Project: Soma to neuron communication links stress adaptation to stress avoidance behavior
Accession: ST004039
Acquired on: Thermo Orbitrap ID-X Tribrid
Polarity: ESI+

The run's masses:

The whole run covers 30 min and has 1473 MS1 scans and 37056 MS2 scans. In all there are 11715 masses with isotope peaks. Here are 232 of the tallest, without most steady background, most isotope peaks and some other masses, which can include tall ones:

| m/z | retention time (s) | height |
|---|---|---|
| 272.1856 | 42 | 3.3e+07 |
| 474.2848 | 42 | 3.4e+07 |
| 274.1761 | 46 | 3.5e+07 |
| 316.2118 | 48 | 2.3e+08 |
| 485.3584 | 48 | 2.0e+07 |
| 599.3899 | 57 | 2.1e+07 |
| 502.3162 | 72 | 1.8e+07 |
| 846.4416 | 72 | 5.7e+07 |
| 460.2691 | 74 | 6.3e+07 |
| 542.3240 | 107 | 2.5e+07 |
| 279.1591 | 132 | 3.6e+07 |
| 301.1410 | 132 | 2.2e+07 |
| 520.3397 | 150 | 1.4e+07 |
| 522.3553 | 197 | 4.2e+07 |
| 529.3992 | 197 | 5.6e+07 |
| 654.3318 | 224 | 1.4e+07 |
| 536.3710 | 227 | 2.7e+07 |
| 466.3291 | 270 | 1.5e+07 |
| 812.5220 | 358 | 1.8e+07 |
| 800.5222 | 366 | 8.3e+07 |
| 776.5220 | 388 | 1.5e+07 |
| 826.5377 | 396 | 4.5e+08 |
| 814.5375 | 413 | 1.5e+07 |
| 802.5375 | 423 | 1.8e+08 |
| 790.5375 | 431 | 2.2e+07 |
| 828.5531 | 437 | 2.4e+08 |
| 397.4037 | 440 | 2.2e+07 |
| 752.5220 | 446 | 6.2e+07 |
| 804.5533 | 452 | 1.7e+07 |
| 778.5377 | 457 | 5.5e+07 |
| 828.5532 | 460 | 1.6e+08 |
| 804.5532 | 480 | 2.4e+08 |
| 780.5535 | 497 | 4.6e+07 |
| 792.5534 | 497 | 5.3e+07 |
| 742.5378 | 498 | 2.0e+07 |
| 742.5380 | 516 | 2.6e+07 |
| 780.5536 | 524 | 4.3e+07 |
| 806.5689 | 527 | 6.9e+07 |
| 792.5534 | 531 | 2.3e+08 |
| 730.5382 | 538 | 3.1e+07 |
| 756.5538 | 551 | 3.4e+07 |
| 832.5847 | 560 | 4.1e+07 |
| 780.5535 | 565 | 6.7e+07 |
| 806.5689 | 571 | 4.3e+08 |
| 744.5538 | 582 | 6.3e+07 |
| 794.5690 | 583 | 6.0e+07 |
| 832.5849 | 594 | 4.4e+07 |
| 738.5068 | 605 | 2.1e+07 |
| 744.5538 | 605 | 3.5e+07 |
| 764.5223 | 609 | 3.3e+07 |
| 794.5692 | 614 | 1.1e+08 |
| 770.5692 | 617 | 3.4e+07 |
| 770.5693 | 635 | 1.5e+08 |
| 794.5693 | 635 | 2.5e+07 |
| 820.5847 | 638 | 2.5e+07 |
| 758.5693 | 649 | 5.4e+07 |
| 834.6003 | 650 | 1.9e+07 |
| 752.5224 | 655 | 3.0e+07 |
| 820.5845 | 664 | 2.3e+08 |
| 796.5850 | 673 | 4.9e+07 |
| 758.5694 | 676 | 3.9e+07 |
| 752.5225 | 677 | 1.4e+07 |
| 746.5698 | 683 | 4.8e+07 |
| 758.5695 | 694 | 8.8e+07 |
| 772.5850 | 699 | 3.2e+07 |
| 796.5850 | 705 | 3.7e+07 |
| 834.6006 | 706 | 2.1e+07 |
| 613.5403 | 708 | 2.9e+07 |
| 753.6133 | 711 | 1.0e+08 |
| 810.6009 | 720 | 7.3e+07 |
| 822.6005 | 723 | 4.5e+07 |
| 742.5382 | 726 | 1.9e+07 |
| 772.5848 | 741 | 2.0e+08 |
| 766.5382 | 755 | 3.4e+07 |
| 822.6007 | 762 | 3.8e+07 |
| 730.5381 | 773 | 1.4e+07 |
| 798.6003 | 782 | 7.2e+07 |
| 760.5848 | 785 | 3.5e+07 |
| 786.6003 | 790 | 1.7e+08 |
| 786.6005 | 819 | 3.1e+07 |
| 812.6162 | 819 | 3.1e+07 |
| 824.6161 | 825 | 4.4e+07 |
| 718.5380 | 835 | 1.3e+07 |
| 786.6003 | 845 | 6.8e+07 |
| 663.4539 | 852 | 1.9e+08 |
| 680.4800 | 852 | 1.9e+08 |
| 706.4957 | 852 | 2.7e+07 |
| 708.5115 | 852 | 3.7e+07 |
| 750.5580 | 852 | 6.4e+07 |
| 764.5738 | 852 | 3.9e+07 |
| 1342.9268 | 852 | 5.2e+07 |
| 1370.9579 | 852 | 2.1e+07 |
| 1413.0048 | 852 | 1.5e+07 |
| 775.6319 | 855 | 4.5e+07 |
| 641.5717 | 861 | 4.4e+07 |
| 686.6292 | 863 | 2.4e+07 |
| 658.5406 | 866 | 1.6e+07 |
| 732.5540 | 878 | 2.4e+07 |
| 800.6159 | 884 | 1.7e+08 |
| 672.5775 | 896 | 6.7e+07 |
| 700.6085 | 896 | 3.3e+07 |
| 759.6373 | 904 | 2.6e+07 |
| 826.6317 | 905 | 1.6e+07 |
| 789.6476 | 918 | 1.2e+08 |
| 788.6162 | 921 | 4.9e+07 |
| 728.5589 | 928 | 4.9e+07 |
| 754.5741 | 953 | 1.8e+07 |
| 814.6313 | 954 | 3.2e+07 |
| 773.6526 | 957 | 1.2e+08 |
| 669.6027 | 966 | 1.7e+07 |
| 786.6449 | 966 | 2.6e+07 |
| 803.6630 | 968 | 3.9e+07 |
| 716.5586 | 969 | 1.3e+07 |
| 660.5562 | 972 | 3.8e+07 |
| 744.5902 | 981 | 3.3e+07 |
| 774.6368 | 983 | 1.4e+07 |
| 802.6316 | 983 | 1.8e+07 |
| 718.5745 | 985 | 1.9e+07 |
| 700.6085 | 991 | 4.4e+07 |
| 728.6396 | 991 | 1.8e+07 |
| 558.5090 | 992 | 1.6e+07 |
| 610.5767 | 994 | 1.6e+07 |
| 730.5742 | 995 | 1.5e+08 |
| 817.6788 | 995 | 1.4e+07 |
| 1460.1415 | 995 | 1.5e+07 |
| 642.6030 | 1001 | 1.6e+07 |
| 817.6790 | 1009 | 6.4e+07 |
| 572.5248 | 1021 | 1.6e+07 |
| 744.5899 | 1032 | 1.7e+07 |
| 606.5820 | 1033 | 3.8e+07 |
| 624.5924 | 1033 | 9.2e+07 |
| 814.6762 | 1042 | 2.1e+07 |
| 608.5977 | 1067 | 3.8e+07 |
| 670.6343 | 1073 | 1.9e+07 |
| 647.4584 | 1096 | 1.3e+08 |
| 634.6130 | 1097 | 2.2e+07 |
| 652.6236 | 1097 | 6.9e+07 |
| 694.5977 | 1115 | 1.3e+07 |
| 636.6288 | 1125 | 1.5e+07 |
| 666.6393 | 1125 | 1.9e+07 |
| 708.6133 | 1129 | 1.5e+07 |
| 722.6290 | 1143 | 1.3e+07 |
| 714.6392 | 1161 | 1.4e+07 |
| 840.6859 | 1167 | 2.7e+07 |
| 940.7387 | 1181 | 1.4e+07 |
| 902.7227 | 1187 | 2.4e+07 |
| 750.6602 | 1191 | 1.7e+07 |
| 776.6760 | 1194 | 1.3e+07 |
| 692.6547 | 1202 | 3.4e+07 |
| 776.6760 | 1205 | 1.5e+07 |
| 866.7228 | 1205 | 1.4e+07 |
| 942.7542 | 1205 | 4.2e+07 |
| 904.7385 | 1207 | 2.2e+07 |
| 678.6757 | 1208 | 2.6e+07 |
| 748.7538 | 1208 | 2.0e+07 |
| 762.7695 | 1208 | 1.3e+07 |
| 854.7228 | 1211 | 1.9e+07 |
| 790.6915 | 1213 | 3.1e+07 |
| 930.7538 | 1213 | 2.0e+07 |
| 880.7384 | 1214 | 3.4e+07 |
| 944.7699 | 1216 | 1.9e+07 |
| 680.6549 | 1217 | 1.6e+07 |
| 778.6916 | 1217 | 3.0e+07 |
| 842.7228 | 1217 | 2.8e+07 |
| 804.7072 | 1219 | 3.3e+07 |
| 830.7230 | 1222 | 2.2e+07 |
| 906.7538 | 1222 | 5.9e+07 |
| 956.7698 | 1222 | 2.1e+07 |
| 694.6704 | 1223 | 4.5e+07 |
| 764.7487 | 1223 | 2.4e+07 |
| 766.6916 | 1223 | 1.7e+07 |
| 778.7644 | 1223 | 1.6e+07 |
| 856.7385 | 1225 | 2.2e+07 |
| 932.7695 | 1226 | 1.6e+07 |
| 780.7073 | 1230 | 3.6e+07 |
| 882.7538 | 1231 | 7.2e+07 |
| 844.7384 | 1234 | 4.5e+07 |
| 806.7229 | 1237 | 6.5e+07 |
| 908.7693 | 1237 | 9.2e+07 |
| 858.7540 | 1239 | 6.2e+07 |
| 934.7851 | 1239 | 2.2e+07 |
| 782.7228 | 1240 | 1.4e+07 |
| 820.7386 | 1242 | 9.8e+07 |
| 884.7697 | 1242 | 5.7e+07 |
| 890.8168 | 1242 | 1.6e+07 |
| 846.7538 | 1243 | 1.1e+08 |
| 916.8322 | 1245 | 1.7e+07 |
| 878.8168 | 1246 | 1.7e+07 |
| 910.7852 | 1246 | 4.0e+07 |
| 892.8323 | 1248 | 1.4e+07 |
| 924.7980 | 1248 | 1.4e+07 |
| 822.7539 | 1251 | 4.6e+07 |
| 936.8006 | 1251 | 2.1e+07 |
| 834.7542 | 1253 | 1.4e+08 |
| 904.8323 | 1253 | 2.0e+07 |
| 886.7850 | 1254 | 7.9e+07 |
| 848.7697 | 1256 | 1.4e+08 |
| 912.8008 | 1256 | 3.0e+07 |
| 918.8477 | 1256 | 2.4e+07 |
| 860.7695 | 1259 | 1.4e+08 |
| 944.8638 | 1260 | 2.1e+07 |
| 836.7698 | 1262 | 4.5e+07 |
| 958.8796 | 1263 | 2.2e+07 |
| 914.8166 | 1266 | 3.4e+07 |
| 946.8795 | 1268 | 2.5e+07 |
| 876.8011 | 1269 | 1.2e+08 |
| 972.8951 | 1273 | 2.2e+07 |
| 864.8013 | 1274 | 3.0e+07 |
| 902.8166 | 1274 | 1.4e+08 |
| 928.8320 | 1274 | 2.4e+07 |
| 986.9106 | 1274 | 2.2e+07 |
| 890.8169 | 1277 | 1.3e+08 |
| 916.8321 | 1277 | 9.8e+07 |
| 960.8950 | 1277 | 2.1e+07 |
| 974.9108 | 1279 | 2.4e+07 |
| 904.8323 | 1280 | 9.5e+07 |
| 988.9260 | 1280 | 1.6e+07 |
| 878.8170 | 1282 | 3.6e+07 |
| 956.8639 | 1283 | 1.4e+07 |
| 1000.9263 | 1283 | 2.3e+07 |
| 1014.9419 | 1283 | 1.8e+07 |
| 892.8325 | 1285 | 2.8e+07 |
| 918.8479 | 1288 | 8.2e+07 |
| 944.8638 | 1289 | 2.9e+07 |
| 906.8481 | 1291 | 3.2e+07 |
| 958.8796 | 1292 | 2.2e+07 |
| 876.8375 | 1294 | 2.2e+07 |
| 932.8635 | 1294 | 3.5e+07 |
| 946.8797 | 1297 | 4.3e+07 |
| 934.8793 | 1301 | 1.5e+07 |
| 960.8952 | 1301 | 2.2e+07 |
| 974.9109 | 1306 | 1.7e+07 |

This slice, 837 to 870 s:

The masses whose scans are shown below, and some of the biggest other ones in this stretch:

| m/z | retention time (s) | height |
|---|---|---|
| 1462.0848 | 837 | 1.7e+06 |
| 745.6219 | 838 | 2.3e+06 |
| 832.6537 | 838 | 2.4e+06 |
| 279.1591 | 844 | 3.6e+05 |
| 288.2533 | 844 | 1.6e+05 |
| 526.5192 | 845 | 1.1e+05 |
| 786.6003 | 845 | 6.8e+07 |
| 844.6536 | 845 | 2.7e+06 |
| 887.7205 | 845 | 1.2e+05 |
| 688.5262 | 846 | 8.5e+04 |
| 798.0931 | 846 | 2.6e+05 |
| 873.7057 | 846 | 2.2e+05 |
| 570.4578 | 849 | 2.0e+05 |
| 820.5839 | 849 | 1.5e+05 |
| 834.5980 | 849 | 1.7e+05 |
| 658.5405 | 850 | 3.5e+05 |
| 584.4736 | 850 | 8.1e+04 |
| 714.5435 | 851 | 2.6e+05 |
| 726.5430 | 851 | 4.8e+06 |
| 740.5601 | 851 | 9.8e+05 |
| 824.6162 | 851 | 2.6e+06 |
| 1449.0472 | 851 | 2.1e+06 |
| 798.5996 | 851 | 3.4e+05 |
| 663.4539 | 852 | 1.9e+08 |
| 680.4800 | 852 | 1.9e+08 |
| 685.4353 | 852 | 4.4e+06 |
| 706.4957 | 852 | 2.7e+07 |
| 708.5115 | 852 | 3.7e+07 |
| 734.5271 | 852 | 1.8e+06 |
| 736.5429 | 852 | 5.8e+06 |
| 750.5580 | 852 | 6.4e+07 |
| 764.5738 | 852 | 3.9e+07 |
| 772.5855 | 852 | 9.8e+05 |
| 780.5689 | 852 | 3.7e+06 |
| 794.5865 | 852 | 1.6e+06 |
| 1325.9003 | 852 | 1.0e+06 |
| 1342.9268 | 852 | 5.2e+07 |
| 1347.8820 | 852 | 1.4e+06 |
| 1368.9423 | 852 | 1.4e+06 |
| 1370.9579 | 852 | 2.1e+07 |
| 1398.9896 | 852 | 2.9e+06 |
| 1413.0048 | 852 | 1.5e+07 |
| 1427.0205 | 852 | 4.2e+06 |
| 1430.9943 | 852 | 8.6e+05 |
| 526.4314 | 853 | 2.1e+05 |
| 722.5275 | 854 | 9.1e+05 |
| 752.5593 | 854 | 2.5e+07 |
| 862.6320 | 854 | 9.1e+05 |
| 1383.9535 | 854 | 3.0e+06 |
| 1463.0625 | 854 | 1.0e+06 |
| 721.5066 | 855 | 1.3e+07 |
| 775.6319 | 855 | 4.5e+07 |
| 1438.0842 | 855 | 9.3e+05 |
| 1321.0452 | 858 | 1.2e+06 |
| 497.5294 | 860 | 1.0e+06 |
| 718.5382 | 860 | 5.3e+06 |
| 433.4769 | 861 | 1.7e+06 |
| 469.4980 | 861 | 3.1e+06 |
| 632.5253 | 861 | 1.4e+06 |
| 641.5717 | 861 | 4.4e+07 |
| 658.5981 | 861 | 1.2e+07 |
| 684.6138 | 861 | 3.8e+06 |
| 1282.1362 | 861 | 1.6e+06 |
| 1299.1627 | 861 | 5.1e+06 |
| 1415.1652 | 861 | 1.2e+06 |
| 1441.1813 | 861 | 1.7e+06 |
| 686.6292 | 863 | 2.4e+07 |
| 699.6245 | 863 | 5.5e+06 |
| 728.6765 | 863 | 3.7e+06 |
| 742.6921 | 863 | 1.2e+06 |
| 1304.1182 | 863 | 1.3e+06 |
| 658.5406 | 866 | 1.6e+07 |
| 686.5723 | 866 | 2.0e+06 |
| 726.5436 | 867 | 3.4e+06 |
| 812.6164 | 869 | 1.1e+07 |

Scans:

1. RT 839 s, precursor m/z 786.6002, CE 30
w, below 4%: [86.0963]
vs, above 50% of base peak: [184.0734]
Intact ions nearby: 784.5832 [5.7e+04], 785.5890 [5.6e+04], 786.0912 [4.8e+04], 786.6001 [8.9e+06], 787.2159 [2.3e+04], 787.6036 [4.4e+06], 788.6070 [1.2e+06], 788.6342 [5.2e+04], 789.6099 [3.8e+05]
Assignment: Ion formula C44H85NO8P+; adduct and structure open.
Peak formulas, by exact mass: 184.0734: C5H15NO4P+

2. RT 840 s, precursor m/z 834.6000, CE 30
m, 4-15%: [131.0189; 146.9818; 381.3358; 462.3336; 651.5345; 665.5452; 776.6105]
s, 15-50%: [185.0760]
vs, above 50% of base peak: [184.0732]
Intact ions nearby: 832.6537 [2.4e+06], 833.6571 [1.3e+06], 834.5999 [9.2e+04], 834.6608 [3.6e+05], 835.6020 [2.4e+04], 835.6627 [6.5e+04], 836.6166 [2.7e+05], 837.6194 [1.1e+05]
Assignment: Ion formula C46H86NNaO8P+; adduct and structure open. Likely class: Glycerophospholipids. Another ion of the same compound would help confirm this.
Peak formulas, by exact mass: 146.9818: C2H5NaO4P+; 381.3358: C24H45O3+; 462.3336: C24H49NO5P+; 651.5345: C43H71O4+

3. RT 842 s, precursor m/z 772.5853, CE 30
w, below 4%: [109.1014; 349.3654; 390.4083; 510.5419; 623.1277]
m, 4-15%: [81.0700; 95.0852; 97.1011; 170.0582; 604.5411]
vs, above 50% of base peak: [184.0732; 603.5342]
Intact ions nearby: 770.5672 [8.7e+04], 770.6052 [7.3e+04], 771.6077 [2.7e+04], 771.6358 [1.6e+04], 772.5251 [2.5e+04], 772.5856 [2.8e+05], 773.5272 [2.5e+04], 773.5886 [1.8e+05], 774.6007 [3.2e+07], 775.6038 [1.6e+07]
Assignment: Ion formula C43H83NO8P+; adduct and structure open. Likely class: Glycerophospholipids.
Peak formulas, by exact mass: 81.0700: C6H9+; 95.0852: C7H11+; 97.1011: C7H13+; 170.0582: C4H13NO4P+; 184.0732: C5H15NO4P+; 603.5342: C39H71O4+; 604.5411: C35H75NO4P+

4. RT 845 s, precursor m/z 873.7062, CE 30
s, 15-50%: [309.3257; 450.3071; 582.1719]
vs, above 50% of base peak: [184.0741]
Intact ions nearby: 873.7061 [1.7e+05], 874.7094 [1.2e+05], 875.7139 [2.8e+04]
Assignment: Best ion formula, uncertain: C49H98N2O8P+.

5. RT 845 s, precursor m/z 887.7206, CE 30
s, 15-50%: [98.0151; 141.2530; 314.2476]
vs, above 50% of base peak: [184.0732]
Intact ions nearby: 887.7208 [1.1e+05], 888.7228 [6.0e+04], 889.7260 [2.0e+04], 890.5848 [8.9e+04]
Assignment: Likely formula C50H96NO8P ([M+NH4]+, ion C50H100N2O8P+).
Peak formulas, by exact mass: 184.0732: C5H15NO4P+; 314.2476: C21H32NO+

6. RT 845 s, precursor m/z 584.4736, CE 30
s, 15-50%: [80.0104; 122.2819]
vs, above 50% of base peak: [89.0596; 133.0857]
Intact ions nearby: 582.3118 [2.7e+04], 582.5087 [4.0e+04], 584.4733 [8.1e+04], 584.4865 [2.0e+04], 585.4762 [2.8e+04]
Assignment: Likely formula C30H62O9 ([M+NH4]+, ion C30H66NO9+).
Structure candidates for C30H62O9 [M+NH4]+, most likely first: 29% CCCCCCCCCCCCCCOCCOCCOCCOCCOCCOCCOCCOCCO; 71% something else
Peak formulas, by exact mass: 89.0596: C4H9O2+; 133.0857: C6H13O3+

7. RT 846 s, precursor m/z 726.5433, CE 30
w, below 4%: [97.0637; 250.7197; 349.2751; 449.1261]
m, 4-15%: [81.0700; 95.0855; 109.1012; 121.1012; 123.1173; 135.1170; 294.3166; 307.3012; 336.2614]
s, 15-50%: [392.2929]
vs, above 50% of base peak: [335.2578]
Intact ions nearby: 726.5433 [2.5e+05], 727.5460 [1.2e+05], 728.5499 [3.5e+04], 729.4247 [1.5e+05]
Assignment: Ion formula C41H77NO7P+; adduct and structure open. Likely class: Glycerophospholipids.
Peak formulas, by exact mass: 81.0700: C6H9+; 95.0855: C7H11+; 109.1012: C8H13+; 121.1012: C9H13+; 123.1173: C9H15+; 135.1170: C10H15+; 335.2578: C21H35O3+; 392.2929: C20H43NO4P+

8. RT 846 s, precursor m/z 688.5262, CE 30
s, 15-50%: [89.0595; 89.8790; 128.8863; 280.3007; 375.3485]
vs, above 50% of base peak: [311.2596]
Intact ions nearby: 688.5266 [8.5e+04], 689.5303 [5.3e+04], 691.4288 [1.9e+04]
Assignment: Best ion formula, uncertain: C38H75NO7P+. This scan alone may not settle the call.
Peak formulas, by exact mass: 311.2596: C22H33N+•; 375.3485: C25H45NO+•

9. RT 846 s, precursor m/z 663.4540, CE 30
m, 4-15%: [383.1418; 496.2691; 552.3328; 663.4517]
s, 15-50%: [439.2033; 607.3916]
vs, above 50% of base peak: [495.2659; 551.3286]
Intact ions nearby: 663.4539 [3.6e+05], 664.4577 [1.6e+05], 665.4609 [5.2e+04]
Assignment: Tris(2,4-di-tert-butylphenyl)phosphate, C42H63O4P, [M+H]+, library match (level 2). SMILES P(=O)(Oc1ccc(C(C)(C)C)cc1C(C)(C)C)(Oc1ccc(C(C)(C)C)cc1C(C)(C)C)Oc1ccc(C(C)(C)C)cc1C(C)(C)C. Compound class: Organic phosphoric acids and derivatives.
Peak formulas, by exact mass: 439.2033: C26H32O4P+; 495.2659: C30H40O4P+; 551.3286: C34H48O4P+; 607.3916: C38H56O4P+; 663.4517: precursor

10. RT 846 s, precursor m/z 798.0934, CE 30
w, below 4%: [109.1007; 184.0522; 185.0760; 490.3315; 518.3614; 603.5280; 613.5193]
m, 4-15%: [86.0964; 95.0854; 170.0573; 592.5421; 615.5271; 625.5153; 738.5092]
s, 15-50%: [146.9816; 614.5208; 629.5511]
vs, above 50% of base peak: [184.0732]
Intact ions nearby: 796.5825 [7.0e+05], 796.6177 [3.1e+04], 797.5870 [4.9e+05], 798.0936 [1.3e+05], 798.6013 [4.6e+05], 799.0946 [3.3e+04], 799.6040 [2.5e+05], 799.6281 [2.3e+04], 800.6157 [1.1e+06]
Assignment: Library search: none. No formula scored well. Low-mass fragments fit 95.0854 C7H11+, 86.0964 C5H12N+. The spectrum may be mixed.

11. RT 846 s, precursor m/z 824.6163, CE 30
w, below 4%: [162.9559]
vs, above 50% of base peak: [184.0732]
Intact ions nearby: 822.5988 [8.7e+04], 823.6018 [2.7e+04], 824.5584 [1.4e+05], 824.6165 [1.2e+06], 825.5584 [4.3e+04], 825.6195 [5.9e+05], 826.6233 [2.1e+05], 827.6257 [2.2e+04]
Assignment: Ion formula C47H87NO8P+; adduct and structure open.
Peak formulas, by exact mass: 184.0732: C5H15NO4P+

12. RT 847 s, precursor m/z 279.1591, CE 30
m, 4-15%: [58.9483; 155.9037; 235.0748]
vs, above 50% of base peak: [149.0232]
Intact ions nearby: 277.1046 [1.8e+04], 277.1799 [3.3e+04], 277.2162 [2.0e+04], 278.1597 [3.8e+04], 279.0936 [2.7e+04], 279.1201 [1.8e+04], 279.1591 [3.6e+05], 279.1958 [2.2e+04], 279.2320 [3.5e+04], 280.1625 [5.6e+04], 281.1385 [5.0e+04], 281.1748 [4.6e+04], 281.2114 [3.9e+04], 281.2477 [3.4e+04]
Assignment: Ion formula C16H23O4+; adduct and structure open. Likely class: Benzene and substituted derivatives.
Structure candidates for C16H22O4 [M+H]+, most likely first: 26% Dibutyl phthalate, CCCCOC(=O)c1ccccc1C(=O)OCCCC; 5% Octyl hydrogen phthalate, CCCCCCCCOC(=O)c1ccccc1C(=O)O; 5% Diisobutyl phthalate, CC(C)COC(=O)c1ccccc1C(=O)OCC(C)C; 64% something else
Peak formulas, by exact mass: 149.0232: C8H5O3+

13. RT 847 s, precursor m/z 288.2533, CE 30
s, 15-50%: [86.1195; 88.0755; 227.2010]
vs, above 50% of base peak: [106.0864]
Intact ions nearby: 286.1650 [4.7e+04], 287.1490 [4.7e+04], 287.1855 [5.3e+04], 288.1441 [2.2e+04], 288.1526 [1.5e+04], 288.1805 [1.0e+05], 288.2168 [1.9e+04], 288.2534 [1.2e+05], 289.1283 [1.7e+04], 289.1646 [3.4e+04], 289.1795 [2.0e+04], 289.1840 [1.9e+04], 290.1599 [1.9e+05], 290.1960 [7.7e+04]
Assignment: Lauryl diethanolamide, CCCCCCCCCCCC(=O)N(CCO)CCO or a close isomer (C16H33NO3, [M+H]+). Likely class: Fatty Acyls.
Structure candidates for C16H33NO3 [M+H]+, most likely first: 16% Lauryl diethanolamide, CCCCCCCCCCCC(=O)N(CCO)CCO; 84% something else
Peak formulas, by exact mass: 88.0755: C4H10NO+; 106.0864: C4H12NO2+; 227.2010: C14H27O2+

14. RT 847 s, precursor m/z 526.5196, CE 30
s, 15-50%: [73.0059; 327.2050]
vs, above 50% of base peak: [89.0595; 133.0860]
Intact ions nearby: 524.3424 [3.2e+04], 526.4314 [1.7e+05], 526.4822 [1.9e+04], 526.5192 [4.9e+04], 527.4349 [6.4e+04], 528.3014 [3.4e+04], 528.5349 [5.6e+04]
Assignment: Ion formula C33H68NO3+; adduct and structure open.

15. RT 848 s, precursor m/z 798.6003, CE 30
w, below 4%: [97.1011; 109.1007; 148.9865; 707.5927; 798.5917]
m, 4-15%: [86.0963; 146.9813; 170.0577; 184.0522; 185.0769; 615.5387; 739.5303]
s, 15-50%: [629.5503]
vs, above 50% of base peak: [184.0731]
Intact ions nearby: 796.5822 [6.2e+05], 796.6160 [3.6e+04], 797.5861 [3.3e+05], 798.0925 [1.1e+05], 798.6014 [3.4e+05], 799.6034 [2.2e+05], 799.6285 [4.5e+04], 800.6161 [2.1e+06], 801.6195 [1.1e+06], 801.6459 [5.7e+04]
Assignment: Ion formula C45H85NO8P+; adduct and structure open. Likely class: Glycerophospholipids.
Peak formulas, by exact mass: 86.0963: C5H12N+; 170.0577: C4H13NO4P+; 184.0731: C5H15NO4P+; 629.5503: C41H73O4+; 798.5917: precursor

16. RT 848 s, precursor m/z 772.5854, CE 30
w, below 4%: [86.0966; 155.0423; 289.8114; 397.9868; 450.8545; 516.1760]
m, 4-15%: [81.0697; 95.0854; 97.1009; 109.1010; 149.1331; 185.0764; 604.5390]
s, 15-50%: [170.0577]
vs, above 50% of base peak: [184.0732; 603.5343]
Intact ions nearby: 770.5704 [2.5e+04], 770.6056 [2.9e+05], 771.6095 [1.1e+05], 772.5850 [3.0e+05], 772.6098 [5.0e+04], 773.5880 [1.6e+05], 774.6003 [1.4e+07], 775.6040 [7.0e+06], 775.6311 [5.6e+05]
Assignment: Ion formula C43H83NO8P+; adduct and structure open. Likely class: Glycerophospholipids.
Peak formulas, by exact mass: 81.0697: C6H9+; 95.0854: C7H11+; 97.1009: C7H13+; 109.1010: C8H13+; 149.1331: C11H17+; 170.0577: C4H13NO4P+; 184.0732: C5H15NO4P+; 603.5343: C39H71O4+

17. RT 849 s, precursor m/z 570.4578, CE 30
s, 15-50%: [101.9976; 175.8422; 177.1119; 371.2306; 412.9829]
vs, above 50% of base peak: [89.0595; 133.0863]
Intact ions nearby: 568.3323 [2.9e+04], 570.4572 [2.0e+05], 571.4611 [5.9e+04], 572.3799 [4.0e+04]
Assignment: Likely formula C29H60O9 ([M+NH4]+, ion C29H64NO9+). Likely class: Organooxygen compounds.
Structure candidates for C29H60O9 [M+NH4]+, most likely first: 26% CCCCCCCCCCCC(C)OCCOCCOCCOCCOCCOCCOCCOCCO; 14% CCCCCCCCCCCCCOCCOCCOCCOCCOCCOCCOCCOCCO; 4% CCCCCCCCCCC(CC)OCCOCCOCCOCCOCCOCCOCCOCCO (in silico); 3% CCCCCCC(CCCCCC)OCCOCCOCCOCCOCCOCCOCCOCCO (in silico); 53% something else
Peak formulas, by exact mass: 89.0595: C4H9O2+; 133.0863: C6H13O3+; 177.1119: C8H17O4+

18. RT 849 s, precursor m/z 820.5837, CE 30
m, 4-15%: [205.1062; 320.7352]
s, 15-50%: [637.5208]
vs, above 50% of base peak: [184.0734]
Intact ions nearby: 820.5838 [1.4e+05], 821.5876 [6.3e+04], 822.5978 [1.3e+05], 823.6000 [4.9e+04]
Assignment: Ion formula C45H84NNaO8P+; adduct and structure open. Likely class: Glycerophospholipids. Another ion of the same compound would help confirm this.
Peak formulas, by exact mass: 205.1062: C9H17O5+

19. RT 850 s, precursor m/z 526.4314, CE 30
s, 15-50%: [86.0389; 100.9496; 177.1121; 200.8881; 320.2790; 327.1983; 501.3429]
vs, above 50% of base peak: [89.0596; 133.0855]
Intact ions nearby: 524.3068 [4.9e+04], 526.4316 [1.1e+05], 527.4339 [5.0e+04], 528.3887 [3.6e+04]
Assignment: Ion formula C27H60NO8+; adduct and structure open. Likely class: Organooxygen compounds.
Peak formulas, by exact mass: 320.2790: C17H38NO4+

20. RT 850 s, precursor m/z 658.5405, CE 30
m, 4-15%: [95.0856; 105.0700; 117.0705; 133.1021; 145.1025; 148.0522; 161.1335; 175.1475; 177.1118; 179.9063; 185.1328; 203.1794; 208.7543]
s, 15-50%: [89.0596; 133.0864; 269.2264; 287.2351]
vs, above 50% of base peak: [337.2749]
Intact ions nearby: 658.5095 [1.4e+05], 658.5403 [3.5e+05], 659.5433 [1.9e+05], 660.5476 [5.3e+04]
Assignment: Ion formula C41H72NO5+; adduct and structure open. Likely class: Glycerolipids.
Peak formulas, by exact mass: 95.0856: C7H11+; 105.0700: C8H9+; 117.0705: C9H9+; 175.1475: C13H19+; 185.1328: C14H17+; 203.1794: C15H23+; 269.2264: C20H29+; 337.2749: C24H35N+•

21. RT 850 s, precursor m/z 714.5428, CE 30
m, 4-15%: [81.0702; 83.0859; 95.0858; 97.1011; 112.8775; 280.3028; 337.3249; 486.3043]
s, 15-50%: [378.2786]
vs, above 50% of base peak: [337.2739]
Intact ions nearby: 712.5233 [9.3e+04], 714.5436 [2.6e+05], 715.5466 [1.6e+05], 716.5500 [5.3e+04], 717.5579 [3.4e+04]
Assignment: Likely formula C40H76NO7P ([M+H]+, ion C40H77NO7P+). Likely class: Glycerophospholipids.
Peak formulas, by exact mass: 81.0702: C6H9+; 83.0859: C6H11+; 95.0858: C7H11+; 97.1011: C7H13+; 337.2739: C21H37O3+; 378.2786: C26H36NO+

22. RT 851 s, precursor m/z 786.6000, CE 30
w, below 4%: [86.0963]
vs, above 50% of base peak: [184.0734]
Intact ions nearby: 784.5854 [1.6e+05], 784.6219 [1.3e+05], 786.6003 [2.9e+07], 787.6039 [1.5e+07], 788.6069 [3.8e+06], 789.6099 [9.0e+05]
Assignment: Ion formula C44H85NO8P+; adduct and structure open.
Peak formulas, by exact mass: 184.0734: C5H15NO4P+

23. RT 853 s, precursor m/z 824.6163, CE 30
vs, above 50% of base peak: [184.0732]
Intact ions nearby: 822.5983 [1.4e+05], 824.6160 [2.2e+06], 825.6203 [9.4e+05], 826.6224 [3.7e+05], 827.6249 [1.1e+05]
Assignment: Likely formula C47H86NO8P ([M+H]+, ion C47H87NO8P+).
Peak formulas, by exact mass: 184.0732: C5H15NO4P+

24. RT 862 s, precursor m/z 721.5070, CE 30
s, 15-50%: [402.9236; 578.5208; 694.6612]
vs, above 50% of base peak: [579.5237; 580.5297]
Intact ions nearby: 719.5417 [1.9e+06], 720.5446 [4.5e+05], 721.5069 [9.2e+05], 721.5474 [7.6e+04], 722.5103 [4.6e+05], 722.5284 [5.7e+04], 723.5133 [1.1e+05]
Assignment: Best ion formula, uncertain: C44H70N2O4P+. Another ion of the same compound would help confirm this.

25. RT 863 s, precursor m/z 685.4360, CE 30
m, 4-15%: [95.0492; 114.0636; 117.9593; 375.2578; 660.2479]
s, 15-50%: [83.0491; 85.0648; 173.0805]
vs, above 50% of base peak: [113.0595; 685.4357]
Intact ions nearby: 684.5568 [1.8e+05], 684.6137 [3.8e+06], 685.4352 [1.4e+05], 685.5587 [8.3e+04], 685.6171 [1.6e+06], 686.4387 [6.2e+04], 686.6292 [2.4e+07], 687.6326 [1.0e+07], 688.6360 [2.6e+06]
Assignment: This mass peaks at the same time as that of scan 9, and together they fit one molecule, C42H63O4P, as [M+H]+ there and [M+Na]+ here. That would make the ion C42H63NaO4P+.

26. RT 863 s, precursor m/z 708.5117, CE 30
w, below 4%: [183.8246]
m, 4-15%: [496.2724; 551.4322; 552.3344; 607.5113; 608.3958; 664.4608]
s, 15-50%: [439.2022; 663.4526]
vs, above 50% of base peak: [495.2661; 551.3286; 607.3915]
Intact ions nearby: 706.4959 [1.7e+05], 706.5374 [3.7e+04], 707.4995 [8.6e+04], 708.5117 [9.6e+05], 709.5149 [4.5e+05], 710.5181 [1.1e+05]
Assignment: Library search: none. Candidate ion formulas, none certain: C44H71NO4P+, score 0.30. Mass differences fit C2H7N to 663.4526.

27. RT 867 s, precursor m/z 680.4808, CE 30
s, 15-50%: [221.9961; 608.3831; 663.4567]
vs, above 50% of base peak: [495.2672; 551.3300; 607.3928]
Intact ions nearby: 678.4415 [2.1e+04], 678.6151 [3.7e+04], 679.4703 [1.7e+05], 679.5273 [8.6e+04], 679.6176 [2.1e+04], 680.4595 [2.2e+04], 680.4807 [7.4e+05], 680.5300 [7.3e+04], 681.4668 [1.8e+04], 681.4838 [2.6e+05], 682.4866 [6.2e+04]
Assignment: This mass peaks at the same time as that of scan 9, and together they fit one molecule, C42H63O4P, as [M+H]+ there and [M+NH4]+ here. That would make the ion C42H67NO4P+.

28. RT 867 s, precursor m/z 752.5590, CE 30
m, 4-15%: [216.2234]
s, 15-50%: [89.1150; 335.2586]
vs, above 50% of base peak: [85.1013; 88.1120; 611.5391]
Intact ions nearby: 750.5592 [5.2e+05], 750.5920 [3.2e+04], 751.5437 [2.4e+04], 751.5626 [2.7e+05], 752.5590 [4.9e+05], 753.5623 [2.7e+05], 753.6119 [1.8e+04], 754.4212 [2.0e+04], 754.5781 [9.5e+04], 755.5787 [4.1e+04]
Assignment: Likely the lipid PE O-38:5 (C43H78NO7P, [M+H]+).
Peak formulas, by exact mass: 85.1013: C6H13+; 88.1120: C5H14N+; 611.5391: C41H71O3+

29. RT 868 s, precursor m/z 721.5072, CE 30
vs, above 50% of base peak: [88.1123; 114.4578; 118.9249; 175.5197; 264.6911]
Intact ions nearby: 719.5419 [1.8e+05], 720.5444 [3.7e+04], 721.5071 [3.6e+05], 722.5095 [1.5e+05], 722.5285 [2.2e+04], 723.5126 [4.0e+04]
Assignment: Best ion formula, uncertain: C44H70N2O4P+. Another ion of the same compound would help confirm this. Much of the strong signal is not assigned to this ion.

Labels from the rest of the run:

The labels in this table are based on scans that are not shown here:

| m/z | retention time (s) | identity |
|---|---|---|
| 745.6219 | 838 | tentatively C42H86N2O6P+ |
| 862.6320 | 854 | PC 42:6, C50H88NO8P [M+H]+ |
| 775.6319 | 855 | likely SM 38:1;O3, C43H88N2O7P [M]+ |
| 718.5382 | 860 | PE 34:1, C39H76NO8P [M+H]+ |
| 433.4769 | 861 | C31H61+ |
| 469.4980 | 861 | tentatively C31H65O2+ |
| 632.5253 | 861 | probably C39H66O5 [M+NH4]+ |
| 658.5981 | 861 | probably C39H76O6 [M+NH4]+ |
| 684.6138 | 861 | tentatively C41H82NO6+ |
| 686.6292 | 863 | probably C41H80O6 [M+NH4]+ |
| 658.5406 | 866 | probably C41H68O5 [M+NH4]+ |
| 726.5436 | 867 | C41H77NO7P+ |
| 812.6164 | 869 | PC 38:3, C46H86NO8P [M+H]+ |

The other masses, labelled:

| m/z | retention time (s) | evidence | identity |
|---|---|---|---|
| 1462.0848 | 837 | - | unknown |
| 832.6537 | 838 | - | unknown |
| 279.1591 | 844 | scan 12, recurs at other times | C16H23O4+ (perhaps background, or a peak's tail) |
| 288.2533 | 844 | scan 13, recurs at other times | Lauryl diethanolamide or an isomer, C16H33NO3 [M+H]+, usually a lab contaminant (perhaps background, or a peak's tail) |
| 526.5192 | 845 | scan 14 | C33H68NO3+ |
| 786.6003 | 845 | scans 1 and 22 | C44H85NO8P+ |
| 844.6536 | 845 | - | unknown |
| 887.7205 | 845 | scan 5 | probably C50H96NO8P [M+NH4]+ |
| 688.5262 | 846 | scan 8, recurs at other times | tentatively C38H75NO7P+ (perhaps background, or a peak's tail) |
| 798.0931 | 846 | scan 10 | unknown |
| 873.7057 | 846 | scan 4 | tentatively C49H98N2O8P+ |
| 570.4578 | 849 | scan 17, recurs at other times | probably C29H60O9 [M+NH4]+ (perhaps background, or a peak's tail) |
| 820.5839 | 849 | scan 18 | probably C45H84NNaO8P+ |
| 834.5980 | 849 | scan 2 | probably C46H86NNaO8P+ |
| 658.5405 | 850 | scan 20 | C41H72NO5+ |
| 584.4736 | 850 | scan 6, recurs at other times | probably C30H62O9 [M+NH4]+ (perhaps background, or a peak's tail) |
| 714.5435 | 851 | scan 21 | probably C40H76NO7P [M+H]+ |
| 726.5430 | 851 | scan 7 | C41H77NO7P+ |
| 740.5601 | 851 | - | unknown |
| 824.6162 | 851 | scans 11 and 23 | probably C47H86NO8P [M+H]+ |
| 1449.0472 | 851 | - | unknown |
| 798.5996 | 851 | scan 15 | C45H85NO8P+ |
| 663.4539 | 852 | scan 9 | putatively Tris(2,4-di-tert-butylphenyl)phosphate, C42H63O4P [M+H]+, usually a lab contaminant |
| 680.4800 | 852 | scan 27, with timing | probably [M+NH4]+ of the molecule that gives 663.4539 (putatively Tris(2,4-di-tert-butylphenyl)phosphate), usually a lab contaminant |
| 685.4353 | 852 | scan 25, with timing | probably [M+Na]+ of the molecule that gives 663.4539 (putatively Tris(2,4-di-tert-butylphenyl)phosphate), usually a lab contaminant |
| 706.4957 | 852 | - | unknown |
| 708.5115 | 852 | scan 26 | unknown |
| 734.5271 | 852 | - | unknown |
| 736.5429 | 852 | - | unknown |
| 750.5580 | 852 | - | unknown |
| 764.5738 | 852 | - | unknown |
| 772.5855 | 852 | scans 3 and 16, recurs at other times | C43H83NO8P+ (perhaps background, or a peak's tail) |
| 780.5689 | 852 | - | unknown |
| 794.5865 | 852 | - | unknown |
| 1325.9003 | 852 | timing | probably [2M+H]+ of the molecule that gives 663.4539 (putatively Tris(2,4-di-tert-butylphenyl)phosphate), usually a lab contaminant |
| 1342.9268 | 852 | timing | probably [2M+NH4]+ of the molecule that gives 663.4539 (putatively Tris(2,4-di-tert-butylphenyl)phosphate), usually a lab contaminant |
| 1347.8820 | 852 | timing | probably [2M+Na]+ of the molecule that gives 663.4539 (putatively Tris(2,4-di-tert-butylphenyl)phosphate), usually a lab contaminant |
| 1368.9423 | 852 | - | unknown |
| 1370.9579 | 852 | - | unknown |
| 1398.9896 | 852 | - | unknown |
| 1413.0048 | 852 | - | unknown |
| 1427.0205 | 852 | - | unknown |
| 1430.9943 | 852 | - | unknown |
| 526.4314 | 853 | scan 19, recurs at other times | C27H60NO8+ (perhaps background, or a peak's tail) |
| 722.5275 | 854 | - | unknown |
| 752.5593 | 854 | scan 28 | likely PE O-38:5, C43H78NO7P [M+H]+ |
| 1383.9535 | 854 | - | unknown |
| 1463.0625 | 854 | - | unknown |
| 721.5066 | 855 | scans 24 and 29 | tentatively C44H70N2O4P+ |
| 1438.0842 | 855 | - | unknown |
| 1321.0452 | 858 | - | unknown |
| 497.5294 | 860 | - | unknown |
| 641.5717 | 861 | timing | probably [M+H]+ of the molecule that gives 658.5981 (C39H76O6) |
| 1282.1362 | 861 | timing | probably [2M+H]+ of the molecule that gives 658.5981 (C39H76O6) |
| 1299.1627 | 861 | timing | probably [2M+NH4]+ of the molecule that gives 658.5981 (C39H76O6) |
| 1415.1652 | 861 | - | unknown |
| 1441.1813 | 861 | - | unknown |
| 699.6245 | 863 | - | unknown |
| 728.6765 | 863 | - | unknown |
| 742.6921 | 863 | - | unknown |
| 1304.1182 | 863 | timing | probably [2M+Na]+ of the molecule that gives 658.5981 (C39H76O6) |
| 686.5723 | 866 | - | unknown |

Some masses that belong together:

- At 852 s, 6 masses probably come from one molecule, putatively Tris(2,4-di-tert-butylphenyl)phosphate (C42H63O4P), usually a lab contaminant: 663.4539 [M+H]+, 685.4353 [M+Na]+, 680.4800 [M+NH4]+, 1325.9003 [2M+H]+, 1347.8820 [2M+Na]+ and 1342.9268 [2M+NH4]+.
- At 861 s, 5 masses probably come from one molecule, C39H76O6: 658.5981 [M+NH4]+, 641.5717 [M+H]+, 1282.1362 [2M+H]+, 1304.1182 [2M+Na]+ and 1299.1627 [2M+NH4]+.